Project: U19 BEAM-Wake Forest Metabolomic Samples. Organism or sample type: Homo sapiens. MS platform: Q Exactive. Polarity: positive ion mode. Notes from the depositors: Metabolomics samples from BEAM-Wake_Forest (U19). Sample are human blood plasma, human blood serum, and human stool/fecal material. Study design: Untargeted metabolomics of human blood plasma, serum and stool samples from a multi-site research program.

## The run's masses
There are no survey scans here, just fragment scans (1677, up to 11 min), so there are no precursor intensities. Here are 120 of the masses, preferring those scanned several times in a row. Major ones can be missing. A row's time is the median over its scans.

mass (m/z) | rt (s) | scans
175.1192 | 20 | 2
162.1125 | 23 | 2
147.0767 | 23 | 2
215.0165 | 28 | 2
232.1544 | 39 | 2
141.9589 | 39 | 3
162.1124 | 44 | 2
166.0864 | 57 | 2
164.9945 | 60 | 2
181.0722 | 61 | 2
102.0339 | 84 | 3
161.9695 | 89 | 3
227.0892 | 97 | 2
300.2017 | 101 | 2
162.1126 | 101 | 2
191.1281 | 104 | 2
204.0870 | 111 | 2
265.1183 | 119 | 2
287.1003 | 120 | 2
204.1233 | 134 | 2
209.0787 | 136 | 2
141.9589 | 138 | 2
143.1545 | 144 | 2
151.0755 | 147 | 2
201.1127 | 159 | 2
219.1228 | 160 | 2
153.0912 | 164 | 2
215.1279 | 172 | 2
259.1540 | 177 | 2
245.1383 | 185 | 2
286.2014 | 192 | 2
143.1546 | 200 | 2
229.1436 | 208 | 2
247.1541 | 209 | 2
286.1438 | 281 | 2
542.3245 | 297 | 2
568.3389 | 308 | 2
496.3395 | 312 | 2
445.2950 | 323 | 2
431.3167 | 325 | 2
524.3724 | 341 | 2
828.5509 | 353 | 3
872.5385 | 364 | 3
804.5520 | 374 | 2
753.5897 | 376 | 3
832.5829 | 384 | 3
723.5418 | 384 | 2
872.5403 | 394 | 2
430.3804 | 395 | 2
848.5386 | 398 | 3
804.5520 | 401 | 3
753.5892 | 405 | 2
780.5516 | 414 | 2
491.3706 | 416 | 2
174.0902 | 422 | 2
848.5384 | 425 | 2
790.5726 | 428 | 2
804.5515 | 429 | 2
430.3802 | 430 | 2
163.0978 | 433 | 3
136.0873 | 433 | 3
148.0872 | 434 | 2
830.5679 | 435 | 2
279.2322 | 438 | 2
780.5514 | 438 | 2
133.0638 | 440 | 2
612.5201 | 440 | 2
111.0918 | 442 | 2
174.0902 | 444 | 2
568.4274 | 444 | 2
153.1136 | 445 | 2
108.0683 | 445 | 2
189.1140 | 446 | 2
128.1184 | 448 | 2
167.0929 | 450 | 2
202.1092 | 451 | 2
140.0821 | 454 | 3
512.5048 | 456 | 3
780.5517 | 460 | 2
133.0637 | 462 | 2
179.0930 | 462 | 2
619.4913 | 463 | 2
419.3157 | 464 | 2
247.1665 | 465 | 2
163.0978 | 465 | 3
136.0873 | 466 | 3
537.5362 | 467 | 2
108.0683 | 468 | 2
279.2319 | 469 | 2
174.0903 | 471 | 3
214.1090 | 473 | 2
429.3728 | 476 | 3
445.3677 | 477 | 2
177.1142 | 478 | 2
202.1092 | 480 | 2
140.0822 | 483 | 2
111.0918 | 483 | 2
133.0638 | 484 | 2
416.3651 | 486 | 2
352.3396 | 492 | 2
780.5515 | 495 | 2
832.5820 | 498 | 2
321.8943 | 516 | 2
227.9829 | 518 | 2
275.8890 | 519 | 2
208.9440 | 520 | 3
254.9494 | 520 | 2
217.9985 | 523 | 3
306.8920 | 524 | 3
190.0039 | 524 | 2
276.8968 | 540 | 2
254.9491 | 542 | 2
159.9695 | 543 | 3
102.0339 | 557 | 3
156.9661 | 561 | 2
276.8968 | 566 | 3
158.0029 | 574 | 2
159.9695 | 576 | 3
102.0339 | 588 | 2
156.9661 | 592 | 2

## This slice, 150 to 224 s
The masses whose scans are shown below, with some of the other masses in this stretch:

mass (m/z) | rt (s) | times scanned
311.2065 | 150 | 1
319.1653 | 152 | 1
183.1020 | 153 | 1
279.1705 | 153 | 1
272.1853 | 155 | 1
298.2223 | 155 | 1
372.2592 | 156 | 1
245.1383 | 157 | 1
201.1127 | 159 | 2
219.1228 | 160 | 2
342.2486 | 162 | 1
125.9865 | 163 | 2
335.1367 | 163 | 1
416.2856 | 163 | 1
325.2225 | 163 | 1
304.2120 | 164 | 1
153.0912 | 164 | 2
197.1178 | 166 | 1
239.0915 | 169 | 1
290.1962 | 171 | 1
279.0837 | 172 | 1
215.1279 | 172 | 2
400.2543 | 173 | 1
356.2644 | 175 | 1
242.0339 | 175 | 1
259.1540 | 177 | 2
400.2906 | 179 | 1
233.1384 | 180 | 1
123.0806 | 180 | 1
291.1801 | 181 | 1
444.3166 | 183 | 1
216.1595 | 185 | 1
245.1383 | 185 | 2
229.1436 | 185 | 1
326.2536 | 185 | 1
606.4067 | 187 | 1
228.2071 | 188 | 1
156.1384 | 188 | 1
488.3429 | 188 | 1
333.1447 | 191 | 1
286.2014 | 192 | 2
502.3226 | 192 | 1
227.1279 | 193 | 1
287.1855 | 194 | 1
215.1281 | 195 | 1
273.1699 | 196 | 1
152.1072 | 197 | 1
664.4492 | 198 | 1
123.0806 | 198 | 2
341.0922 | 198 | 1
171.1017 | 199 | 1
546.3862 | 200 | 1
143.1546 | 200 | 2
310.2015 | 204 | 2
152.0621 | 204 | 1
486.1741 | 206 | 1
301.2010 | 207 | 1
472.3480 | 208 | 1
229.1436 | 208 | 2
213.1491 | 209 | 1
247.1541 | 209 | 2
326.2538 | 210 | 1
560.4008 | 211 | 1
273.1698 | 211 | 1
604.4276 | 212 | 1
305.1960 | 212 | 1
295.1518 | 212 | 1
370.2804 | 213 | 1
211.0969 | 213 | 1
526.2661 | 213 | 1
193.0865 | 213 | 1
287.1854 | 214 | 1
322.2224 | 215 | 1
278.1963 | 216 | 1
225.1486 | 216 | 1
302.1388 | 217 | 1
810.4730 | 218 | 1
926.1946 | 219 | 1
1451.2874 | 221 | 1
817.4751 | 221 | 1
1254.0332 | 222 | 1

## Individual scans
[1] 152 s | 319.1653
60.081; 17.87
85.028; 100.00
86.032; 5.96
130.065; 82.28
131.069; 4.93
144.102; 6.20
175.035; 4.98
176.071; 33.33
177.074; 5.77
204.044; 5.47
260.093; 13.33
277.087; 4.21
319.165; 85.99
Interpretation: Precursor loses C3H9N to 260.093. [M+H]+ of C17H22N2O4; best candidate, uncertain: C[N+](C)(C)CC(CC(=O)[O-])OC(=O)Cc1c[nH]c2ccccc12. (p = 0.61). Class: Indoles and derivatives.
Chance of each structure for C17H22N2O4 [M+H]+: C[N+](C)(C)CC(CC(=O)[O-])OC(=O)Cc1c[nH]c2ccccc12, p=61%; other, p=39%

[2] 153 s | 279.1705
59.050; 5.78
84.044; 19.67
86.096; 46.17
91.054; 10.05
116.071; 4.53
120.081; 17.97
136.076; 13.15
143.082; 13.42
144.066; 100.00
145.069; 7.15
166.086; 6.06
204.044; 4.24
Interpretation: Tentative composition C15H23N2O3+. (p = 0.67) Class: Carboxylic acids and derivatives.

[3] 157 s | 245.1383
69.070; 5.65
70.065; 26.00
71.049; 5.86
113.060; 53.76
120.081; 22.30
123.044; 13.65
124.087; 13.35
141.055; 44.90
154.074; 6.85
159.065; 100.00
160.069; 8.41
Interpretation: Small ions: 159.065 C7H11O4+, 141.055 C7H9O3+, 120.081 C8H10N+, 113.060 C6H9O2+, 70.065 C4H8N+. Commonly read as 120.081 (phenylalanine immonium), 70.065 (proline immonium), though other structures fit. No confident formula. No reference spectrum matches.

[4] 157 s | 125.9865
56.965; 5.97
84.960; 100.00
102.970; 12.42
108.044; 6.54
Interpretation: Probably not a sample metabolite as such: calcium adduct ion, CaC3H4NO2+. (p = 0.65)

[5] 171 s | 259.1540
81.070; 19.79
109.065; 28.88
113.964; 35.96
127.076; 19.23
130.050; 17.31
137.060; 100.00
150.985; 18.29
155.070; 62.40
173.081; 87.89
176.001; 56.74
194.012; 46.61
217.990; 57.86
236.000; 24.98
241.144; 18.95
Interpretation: Precursor loses H2O to 241.144. C13H23O5+; most likely C13H22O5 as [M+H]+. No structure assigned. (p = 0.79)

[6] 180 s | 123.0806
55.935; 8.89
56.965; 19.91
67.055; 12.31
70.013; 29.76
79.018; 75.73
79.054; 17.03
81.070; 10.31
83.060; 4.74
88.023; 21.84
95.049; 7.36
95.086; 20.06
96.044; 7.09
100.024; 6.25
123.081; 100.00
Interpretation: Assigned product ions: 95.086 C7H11+, 79.054 C6H7+, 79.018 C5H3O+. C8H11O+; most likely C8H10O as [M+H]+. No structure assigned. (p = 0.96)

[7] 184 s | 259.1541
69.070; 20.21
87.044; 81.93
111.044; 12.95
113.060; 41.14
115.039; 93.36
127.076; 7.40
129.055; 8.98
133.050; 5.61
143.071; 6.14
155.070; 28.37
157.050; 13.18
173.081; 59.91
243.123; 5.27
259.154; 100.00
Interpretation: Composition C13H23O5+; not identified further. (p = 0.97)

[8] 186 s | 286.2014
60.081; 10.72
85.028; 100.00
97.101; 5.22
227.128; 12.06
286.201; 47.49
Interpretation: Assigned product ions: 227.128 C12H19O4+, 85.028 C4H5O2+, 60.081 C3H10N+. Composition C15H28NO4+; not identified further. (p = 1.00) Class: Fatty Acyls.

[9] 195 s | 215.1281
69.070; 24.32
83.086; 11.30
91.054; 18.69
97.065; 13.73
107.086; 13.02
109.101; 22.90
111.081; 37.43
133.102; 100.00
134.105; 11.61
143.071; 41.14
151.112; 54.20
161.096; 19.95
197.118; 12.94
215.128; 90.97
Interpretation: Composition C11H19O4+; not identified further. (p = 1.00)

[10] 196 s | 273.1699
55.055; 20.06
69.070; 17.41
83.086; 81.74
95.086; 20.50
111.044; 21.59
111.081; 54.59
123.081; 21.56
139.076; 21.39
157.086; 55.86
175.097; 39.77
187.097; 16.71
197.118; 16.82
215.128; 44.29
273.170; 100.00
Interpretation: Assigned ions: 157.086 C8H13O3+, 111.081 C7H11O+, 83.086 C6H11+. Tentative composition C14H25O5+. (p = 0.80)

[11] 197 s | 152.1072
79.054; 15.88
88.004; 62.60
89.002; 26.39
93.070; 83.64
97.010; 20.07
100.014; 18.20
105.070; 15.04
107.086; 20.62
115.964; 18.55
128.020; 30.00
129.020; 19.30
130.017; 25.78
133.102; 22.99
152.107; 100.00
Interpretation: Precursor loses CH3NO to 107.086. Peaks explained: 107.086 C8H11+, 105.070 C8H9+, 93.070 C7H9+, 79.054 C6H7+. Composition C9H14NO+; not identified further.

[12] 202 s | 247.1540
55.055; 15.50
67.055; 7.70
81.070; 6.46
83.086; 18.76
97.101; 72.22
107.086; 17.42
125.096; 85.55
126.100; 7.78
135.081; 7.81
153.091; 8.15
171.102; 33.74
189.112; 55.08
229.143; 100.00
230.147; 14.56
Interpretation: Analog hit: Azelaic acid | O=C(O)CCCCCCCC(=O)O | [M+H]+ | delta +58.0419 | +C3H6O. So [M+H]+ of C12H22O5. The scaffold is a hypothesis.

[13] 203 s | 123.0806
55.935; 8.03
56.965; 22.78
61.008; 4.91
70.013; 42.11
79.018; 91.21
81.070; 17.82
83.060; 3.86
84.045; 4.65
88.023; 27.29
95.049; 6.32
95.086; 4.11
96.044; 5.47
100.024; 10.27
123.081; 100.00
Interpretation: Fragment formulas: 95.049 C6H7O+, 81.070 C6H9+, 79.018 C5H3O+. Composition C8H11O+; not identified further. May be an in-source fragment. (p = 1.00)

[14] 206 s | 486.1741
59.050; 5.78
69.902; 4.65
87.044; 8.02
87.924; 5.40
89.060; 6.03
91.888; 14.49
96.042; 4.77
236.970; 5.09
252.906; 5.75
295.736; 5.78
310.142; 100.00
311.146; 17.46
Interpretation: Precursor loses C6H8O6 to 310.142. Assigned product ions: 310.142 C17H21NNaO3+, 89.060 C4H9O2+, 87.044 C4H7O2+. Tentative composition C23H29NNaO9+. (p = 0.72)

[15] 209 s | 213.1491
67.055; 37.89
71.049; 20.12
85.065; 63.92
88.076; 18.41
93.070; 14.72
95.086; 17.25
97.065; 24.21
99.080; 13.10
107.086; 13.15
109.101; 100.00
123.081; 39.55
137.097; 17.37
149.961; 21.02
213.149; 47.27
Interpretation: Assigned product ions: 109.101 C8H13+, 85.065 C5H9O+. Composition C12H21O3+; not identified further. (p = 1.00)

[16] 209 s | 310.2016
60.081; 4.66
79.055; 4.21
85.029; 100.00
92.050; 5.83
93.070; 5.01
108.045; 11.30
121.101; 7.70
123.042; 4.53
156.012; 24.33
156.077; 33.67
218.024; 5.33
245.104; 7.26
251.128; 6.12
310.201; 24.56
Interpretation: [M+H]+ of CAR 10:3, C17H27NO4 (rule-based lipid annotation).

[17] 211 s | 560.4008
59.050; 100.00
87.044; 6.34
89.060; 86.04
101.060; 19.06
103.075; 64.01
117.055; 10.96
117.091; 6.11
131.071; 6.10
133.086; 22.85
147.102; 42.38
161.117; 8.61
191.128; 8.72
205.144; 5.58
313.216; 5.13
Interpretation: Assigned ions: 147.102 C7H15O3+, 133.086 C6H13O3+, 103.075 C5H11O2+, 101.060 C5H9O2+, 89.060 C4H9O2+, 59.050 C3H7O+. C26H58NO11+; most likely C26H54O11 as [M+NH4]+. No structure assigned. (p = 0.94) Class: Organooxygen compounds.

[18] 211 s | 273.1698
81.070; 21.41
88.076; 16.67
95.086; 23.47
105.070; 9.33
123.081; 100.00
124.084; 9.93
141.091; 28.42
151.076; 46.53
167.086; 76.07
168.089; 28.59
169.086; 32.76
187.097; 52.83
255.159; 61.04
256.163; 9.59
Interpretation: Composition C14H25O5+; not identified further. Another ion of the same compound would help confirm this. (p = 0.95)

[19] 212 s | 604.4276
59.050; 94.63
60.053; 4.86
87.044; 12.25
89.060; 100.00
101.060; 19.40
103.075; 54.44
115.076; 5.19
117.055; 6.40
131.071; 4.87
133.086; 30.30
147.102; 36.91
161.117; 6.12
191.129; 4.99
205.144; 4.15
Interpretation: Assigned product ions: 147.102 C7H15O3+, 103.075 C5H11O2+, 89.060 C4H9O2+, 59.050 C3H7O+. C28H62NO12+; most likely C28H58O12 as [M+NH4]+. No structure assigned. (p = 0.94) Class: Organooxygen compounds.

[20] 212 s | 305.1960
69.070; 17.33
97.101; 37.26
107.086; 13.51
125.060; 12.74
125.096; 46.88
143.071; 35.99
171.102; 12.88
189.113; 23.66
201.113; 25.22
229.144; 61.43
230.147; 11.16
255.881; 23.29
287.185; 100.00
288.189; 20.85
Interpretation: Precursor loses H2O to 287.185. Peaks explained: 287.185 C15H27O5+, 229.144 C12H21O4+, 125.096 C8H13O+, 97.101 C7H13+. [M+H]+ of C15H28O6; best candidate, uncertain: bis(3-hydroxypropyl) nonanedioate, O=C(CCCCCCCC(=O)OCCCO)OCCCO. (p = 0.55).
Chance of each structure for C15H28O6 [M+H]+: bis(3-hydroxypropyl) nonanedioate, O=C(CCCCCCCC(=O)OCCCO)OCCCO, p=55%; bis(2-hydroxypropyl) nonanedioate, CC(O)COC(=O)CCCCCCCC(=O)OCC(C)O, p=5%; other, p=40%

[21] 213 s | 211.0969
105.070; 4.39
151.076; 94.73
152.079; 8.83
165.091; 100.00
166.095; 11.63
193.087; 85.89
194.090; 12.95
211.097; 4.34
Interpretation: Precursor loses H2O to 193.087, CH2O2 to 165.091, C2H4O2 to 151.076. [M+H]+ of C11H14O4; a weak lead is 3-(3,5-dimethoxyphenyl)propanoic acid, COc1cc(CCC(=O)O)cc(OC)c1 or something close to it. (p = 0.51). Class: Phenylpropanoic acids.
Chance of each structure for C11H14O4 [M+H]+: 3-(3,5-dimethoxyphenyl)propanoic acid, COc1cc(CCC(=O)O)cc(OC)c1, p=38%; other, p=62%

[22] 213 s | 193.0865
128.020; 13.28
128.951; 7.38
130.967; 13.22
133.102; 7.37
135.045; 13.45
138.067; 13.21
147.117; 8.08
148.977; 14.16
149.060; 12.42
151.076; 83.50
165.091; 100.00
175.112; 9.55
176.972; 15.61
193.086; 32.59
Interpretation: Comes out with scan 21, and the two masses fit one molecule, C11H14O4, as [M+H]+ there and [M+H-H2O]+ here. That would make the ion C11H13O3+.
Chance of each structure for C11H14O4 [M+H-H2O]+: COc1ccc(CCC(=O)O)cc1OC, p=7%; COc1ccc(OC)c(CCC(=O)O)c1, p=3%; other, p=90%

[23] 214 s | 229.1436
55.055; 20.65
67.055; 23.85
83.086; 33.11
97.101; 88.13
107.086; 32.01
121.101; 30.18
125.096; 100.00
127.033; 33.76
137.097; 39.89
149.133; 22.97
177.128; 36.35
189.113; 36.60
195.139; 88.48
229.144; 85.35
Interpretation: Appears at about the same time as scan 12, and together they fit one molecule, C12H22O5, as [M+H]+ there and [M+H-H2O]+ here. So this ion is probably C12H21O4+.

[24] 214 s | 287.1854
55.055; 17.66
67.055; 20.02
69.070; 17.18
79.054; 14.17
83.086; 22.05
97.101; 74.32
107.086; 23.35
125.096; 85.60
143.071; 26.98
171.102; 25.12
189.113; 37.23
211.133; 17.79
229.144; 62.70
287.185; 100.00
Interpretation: Comes out with scan 20, and together they fit one molecule, C15H28O6, as [M+H]+ there and [M+H-H2O]+ here. So this ion is probably C15H27O5+.

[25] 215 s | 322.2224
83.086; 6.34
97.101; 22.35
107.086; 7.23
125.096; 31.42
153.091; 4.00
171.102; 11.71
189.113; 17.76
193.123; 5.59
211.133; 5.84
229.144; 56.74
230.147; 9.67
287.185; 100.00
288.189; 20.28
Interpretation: Comes out with scan 20, and together they fit one molecule, C15H28O6, as [M+H]+ there and [M+NH4]+ here. Precursor loses H2O + NH3 to 287.185. Assigned product ions: 287.185 C15H27O5+, 229.144 C12H21O4+. [M+NH4]+ of C15H28O6; a weak lead is bis(3-hydroxypropyl) nonanedioate, O=C(CCCCCCCC(=O)OCCCO)OCCCO or something close to it. (p = 0.51).
Chance of each structure for C15H28O6 [M+NH4]+: bis(3-hydroxypropyl) nonanedioate, O=C(CCCCCCCC(=O)OCCCO)OCCCO, p=41%; bis(2-hydroxypropyl) nonanedioate, CC(O)COC(=O)CCCCCCCC(=O)OCC(C)O, p=11%; other, p=48%

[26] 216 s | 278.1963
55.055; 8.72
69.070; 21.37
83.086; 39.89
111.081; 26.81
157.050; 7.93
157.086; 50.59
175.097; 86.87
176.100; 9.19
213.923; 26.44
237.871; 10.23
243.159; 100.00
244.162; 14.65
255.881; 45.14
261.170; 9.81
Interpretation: C13H28NO5+; most likely C13H24O5 as [M+NH4]+. No structure assigned. (p = 0.96). Class: Hydroxy acids and derivatives.
Chance of each structure for C13H24O5 [M+NH4]+: CC(C)(CO)COC(=O)CCCCCCC(=O)O (in silico), p=17%; 8-(5-hydroxypentoxy)-8-oxooctanoic acid, O=C(O)CCCCCCC(=O)OCCCCCO, p=8%; other, p=75%

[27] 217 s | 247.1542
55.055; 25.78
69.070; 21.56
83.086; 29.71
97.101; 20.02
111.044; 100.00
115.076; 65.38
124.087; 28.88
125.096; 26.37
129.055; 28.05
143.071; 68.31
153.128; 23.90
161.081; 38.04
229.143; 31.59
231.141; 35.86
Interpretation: C12H23O5+; most likely C12H22O5 as [M+H]+. No structure assigned. (p = 0.91).
Chance of each structure for C12H22O5 [M+H]+: 9-(3-hydroxypropoxy)-9-oxononanoic acid, O=C(O)CCCCCCCC(=O)OCCCO, p=18%; 7-(5-hydroxypentoxy)-7-oxoheptanoic acid, O=C(O)CCCCCC(=O)OCCCCCO, p=6%; 9-(2-methoxyethoxy)-9-oxononanoic acid, COCCOC(=O)CCCCCCCC(=O)O, p=6%; other, p=70%

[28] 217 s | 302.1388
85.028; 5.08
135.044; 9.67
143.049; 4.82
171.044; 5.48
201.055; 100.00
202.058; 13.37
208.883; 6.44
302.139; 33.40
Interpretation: Composition C17H20NO4+; not identified further. (p = 1.00) Class: Benzodioxoles.

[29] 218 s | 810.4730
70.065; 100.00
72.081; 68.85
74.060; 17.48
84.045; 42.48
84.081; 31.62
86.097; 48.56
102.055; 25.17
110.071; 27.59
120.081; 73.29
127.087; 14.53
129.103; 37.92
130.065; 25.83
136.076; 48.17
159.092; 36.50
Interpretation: Small ions: 136.076 C8H10NO+, 120.081 C8H10N+, 86.097 C5H12N+, 72.081 C4H10N+, 70.065 C4H8N+. Commonly read as 136.076 (tyrosine immonium), 120.081 (phenylalanine immonium), 70.065 (proline immonium), though other structures fit. No confident formula. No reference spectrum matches.

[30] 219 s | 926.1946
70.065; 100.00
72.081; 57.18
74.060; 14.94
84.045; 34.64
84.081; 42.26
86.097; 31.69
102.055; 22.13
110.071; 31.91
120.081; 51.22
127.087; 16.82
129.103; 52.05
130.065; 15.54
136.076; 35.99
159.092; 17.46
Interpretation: Small ions: 129.103 C6H13N2O+, 120.081 C8H10N+, 84.081 C5H10N+, 72.081 C4H10N+, 70.065 C4H8N+. Commonly read as 120.081 (phenylalanine immonium), 84.081 (lysine or pipecolate immonium), 70.065 (proline immonium), though other structures fit. No confident formula. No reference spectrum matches.

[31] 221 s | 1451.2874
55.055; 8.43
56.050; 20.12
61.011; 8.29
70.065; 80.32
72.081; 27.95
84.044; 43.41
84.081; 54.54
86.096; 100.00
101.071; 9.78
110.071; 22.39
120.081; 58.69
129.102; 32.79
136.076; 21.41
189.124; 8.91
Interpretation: Small ions: 120.081 C8H10N+, 86.096 C5H12N+, 84.081 C5H10N+, 84.044 C4H6NO+, 70.065 C4H8N+. Commonly read as 120.081 (phenylalanine immonium), 86.096 (leucine or isoleucine immonium), 84.081 (lysine or pipecolate immonium), though other structures fit. No confident formula. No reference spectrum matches.

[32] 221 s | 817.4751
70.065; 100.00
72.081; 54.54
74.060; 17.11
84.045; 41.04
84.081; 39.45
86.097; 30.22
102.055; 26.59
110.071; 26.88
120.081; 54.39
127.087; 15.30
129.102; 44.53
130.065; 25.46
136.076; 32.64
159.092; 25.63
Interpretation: Small ions: 129.102 C6H13N2O+, 120.081 C8H10N+, 84.045 C4H6NO+, 72.081 C4H10N+, 70.065 C4H8N+. Commonly read as 120.081 (phenylalanine immonium), 84.045 (glutamate or glutamine fragment), 70.065 (proline immonium), though other structures fit. No confident formula. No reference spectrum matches.

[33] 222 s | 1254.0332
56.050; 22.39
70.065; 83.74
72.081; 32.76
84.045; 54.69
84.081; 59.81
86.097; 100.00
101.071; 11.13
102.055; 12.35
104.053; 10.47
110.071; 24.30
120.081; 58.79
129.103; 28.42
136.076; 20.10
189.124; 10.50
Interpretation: Small ions: 120.081 C8H10N+, 86.097 C5H12N+, 84.081 C5H10N+, 84.045 C4H6NO+, 70.065 C4H8N+. Commonly read as 120.081 (phenylalanine immonium), 86.097 (leucine or isoleucine immonium), 84.081 (lysine or pipecolate immonium), though other structures fit. No confident formula. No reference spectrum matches.

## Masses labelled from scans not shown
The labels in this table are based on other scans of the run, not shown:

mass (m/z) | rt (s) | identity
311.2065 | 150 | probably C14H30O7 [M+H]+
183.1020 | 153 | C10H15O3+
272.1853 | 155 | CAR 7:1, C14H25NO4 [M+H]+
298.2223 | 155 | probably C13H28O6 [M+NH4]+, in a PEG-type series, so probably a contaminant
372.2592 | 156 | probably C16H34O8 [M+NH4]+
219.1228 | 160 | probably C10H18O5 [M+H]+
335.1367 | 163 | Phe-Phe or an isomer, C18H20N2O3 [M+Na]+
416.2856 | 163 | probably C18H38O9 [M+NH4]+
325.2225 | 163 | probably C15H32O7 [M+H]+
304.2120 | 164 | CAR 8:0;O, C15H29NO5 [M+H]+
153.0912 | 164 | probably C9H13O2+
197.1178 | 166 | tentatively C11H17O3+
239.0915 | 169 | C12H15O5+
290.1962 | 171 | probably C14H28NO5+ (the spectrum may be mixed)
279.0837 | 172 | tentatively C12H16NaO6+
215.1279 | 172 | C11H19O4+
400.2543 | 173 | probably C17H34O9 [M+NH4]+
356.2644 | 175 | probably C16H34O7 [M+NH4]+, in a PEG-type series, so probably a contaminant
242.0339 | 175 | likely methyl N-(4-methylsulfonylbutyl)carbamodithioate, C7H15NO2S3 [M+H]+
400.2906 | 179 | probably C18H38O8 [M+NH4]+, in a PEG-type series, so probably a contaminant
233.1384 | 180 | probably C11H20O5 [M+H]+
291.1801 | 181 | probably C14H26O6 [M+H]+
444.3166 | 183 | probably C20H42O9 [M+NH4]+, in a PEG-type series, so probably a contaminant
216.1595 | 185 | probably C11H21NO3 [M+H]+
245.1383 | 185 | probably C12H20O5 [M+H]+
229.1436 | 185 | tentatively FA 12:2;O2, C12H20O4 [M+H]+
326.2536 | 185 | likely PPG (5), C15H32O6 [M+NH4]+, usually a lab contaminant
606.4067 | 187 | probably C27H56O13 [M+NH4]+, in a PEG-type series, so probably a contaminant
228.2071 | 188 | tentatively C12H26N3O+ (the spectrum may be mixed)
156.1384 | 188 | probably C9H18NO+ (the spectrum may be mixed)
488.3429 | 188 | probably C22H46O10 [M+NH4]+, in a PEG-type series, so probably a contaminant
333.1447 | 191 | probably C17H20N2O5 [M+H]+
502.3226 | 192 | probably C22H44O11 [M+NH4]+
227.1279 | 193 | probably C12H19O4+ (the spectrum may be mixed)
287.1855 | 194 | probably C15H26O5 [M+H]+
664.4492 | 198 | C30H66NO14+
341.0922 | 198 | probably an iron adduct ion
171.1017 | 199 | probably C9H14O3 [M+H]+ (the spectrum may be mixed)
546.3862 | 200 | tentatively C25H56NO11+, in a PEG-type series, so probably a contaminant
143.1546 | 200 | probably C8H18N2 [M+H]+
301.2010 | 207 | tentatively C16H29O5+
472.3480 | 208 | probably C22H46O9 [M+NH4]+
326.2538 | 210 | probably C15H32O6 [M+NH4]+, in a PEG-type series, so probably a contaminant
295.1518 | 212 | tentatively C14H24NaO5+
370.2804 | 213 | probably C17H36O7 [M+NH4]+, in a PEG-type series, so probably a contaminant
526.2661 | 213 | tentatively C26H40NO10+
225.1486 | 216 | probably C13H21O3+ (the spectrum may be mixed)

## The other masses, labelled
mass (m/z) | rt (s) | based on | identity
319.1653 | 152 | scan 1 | tentatively C[N+](C)(C)CC(CC(=O)[O-])OC(=O)Cc1c[nH]c2ccccc12, C17H22N2O4 [M+H]+
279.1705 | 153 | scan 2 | tentatively C15H23N2O3+
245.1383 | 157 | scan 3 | not assigned
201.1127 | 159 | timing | probably [M+H-H2O]+ of the molecule that gives 219.1228 (C10H18O5)
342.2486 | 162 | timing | probably [M+NH4]+ of the molecule that gives 325.2225 (C15H32O7)
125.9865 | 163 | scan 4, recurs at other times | probably a calcium adduct ion (perhaps background, or a peak's tail)
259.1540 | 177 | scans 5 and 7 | probably C13H22O5 [M+H]+
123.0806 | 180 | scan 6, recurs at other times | probably C8H10O [M+H]+ (perhaps background, or a peak's tail)
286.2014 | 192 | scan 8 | C15H28NO4+
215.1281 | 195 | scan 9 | C11H19O4+
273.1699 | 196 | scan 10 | tentatively C14H25O5+
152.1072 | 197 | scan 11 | probably C9H14NO+
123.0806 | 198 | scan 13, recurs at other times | C8H11O+ (perhaps background, or a peak's tail)
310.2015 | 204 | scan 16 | CAR 10:3, C17H27NO4 [M+H]+
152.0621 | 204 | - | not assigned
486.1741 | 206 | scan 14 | tentatively C23H29NNaO9+
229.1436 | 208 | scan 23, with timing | probably [M+H-H2O]+ of the molecule that gives 247.1541 (C12H22O5)
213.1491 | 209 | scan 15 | C12H21O3+
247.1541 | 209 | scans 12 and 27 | probably C12H22O5 [M+H]+
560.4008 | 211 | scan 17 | probably C26H54O11 [M+NH4]+
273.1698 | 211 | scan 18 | probably C14H25O5+
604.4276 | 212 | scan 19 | probably C28H58O12 [M+NH4]+
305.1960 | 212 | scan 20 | tentatively bis(3-hydroxypropyl) nonanedioate, C15H28O6 [M+H]+, usually a lab contaminant
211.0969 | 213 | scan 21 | tentatively 3-(3,5-dimethoxyphenyl)propanoic acid or an isomer, C11H14O4 [M+H]+
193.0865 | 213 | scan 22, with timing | probably [M+H-H2O]+ of the molecule that gives 211.0969 (tentatively 3-(3,5-dimethoxyphenyl)propanoic acid or an isomer)
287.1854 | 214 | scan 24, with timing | probably [M+H-H2O]+ of the molecule that gives 305.1960 (tentatively bis(3-hydroxypropyl) nonanedioate), usually a lab contaminant
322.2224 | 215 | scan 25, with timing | probably [M+NH4]+ of the molecule that gives 305.1960 (tentatively bis(3-hydroxypropyl) nonanedioate), usually a lab contaminant
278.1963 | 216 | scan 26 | probably C13H24O5 [M+NH4]+
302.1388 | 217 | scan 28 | C17H20NO4+
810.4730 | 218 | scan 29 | not assigned
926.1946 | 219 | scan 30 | not assigned
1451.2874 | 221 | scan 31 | not assigned
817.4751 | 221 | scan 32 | not assigned
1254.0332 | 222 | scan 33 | not assigned

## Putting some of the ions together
- At 160 s, 2 masses probably come from one molecule, C10H18O5: 219.1228 [M+H]+ and 201.1127 [M+H-H2O]+.
- At 163 s, 2 masses probably come from one molecule, C15H32O7: 325.2225 [M+H]+ and 342.2486 [M+NH4]+.
- At 209 s, 2 masses probably come from one molecule, C12H22O5: 247.1541 [M+H]+ and 229.1436 [M+H-H2O]+.
- At 212 s, 3 masses probably come from one molecule, tentatively bis(3-hydroxypropyl) nonanedioate (C15H28O6), usually a lab contaminant: 305.1960 [M+H]+, 322.2224 [M+NH4]+ and 287.1854 [M+H-H2O]+.
- At 213 s, 2 masses probably come from one molecule, tentatively 3-(3,5-dimethoxyphenyl)propanoic acid or an isomer (C11H14O4): 211.0969 [M+H]+ and 193.0865 [M+H-H2O]+.